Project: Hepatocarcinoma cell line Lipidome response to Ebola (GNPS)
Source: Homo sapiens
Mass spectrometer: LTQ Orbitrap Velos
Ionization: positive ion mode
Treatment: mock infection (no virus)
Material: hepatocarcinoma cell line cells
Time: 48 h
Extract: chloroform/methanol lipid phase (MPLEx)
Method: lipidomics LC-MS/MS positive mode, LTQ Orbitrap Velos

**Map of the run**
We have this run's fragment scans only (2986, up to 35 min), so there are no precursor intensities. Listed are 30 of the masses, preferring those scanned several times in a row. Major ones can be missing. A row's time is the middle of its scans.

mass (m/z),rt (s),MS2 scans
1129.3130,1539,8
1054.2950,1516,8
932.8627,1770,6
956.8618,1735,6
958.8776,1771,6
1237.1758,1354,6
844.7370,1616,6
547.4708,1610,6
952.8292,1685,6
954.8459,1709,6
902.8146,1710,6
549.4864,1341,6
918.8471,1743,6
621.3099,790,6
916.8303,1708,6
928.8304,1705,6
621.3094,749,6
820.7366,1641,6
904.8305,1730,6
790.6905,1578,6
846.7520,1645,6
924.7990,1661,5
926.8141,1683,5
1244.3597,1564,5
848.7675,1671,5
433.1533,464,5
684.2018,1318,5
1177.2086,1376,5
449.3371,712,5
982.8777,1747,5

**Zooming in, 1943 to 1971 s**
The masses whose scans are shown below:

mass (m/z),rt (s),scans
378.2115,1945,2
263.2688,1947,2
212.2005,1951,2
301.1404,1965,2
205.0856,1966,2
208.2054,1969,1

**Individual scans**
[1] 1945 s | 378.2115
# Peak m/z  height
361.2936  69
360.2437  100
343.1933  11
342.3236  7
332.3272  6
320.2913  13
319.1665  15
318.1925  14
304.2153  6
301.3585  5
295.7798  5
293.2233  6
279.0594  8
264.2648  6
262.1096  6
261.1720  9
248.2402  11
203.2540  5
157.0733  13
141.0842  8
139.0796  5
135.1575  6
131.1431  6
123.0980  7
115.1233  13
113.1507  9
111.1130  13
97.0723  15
Low-mass fragments fit 131.1431 C8H19O+, 115.1233 C6H15N2+.

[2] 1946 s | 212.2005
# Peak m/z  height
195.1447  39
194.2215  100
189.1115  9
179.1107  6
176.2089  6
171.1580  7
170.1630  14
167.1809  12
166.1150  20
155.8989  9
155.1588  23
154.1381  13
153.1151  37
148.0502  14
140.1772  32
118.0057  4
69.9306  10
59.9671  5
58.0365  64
Best ion formula, uncertain: C13H26NO+. Some main peaks are unassigned, so the spectrum may be mixed.

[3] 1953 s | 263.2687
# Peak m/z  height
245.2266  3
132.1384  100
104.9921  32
Best ion formula, uncertain: C14H35N2O2+. Confidence 0.74.
Peak formulas, by exact mass:
  132.1384 C7H18NO+

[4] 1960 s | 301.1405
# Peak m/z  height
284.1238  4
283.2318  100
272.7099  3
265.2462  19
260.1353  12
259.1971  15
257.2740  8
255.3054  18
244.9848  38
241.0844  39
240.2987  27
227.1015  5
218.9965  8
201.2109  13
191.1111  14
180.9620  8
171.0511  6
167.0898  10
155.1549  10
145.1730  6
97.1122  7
Best ion formula, uncertain: C16H22NaO4+. This scan alone may not settle the call. Some main peaks are unassigned, so the spectrum may be mixed.

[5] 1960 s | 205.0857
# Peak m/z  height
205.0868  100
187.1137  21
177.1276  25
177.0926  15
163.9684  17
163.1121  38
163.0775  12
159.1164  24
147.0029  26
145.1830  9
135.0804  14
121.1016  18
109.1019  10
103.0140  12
Likely siloxane background ion. This scan alone may not settle the call. Confidence 0.93.

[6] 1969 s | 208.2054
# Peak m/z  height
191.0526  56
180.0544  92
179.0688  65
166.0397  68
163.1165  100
Best ion formula, uncertain: C14H26N+. Some main peaks are unassigned, so the spectrum may be mixed.

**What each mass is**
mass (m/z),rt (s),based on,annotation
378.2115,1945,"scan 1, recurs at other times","not assigned (perhaps background, or a peak's tail)"
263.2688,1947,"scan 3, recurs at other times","tentatively C14H35N2O2+ (perhaps background, or a peak's tail)"
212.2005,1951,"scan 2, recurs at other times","tentatively C13H26NO+ (the spectrum may be mixed) (perhaps background, or a peak's tail)"
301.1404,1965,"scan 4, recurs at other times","tentatively C16H22NaO4+ (the spectrum may be mixed) (perhaps background, or a peak's tail)"
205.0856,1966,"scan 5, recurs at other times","probably a siloxane background ion (perhaps background, or a peak's tail)"
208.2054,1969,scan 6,tentatively C14H26N+ (the spectrum may be mixed)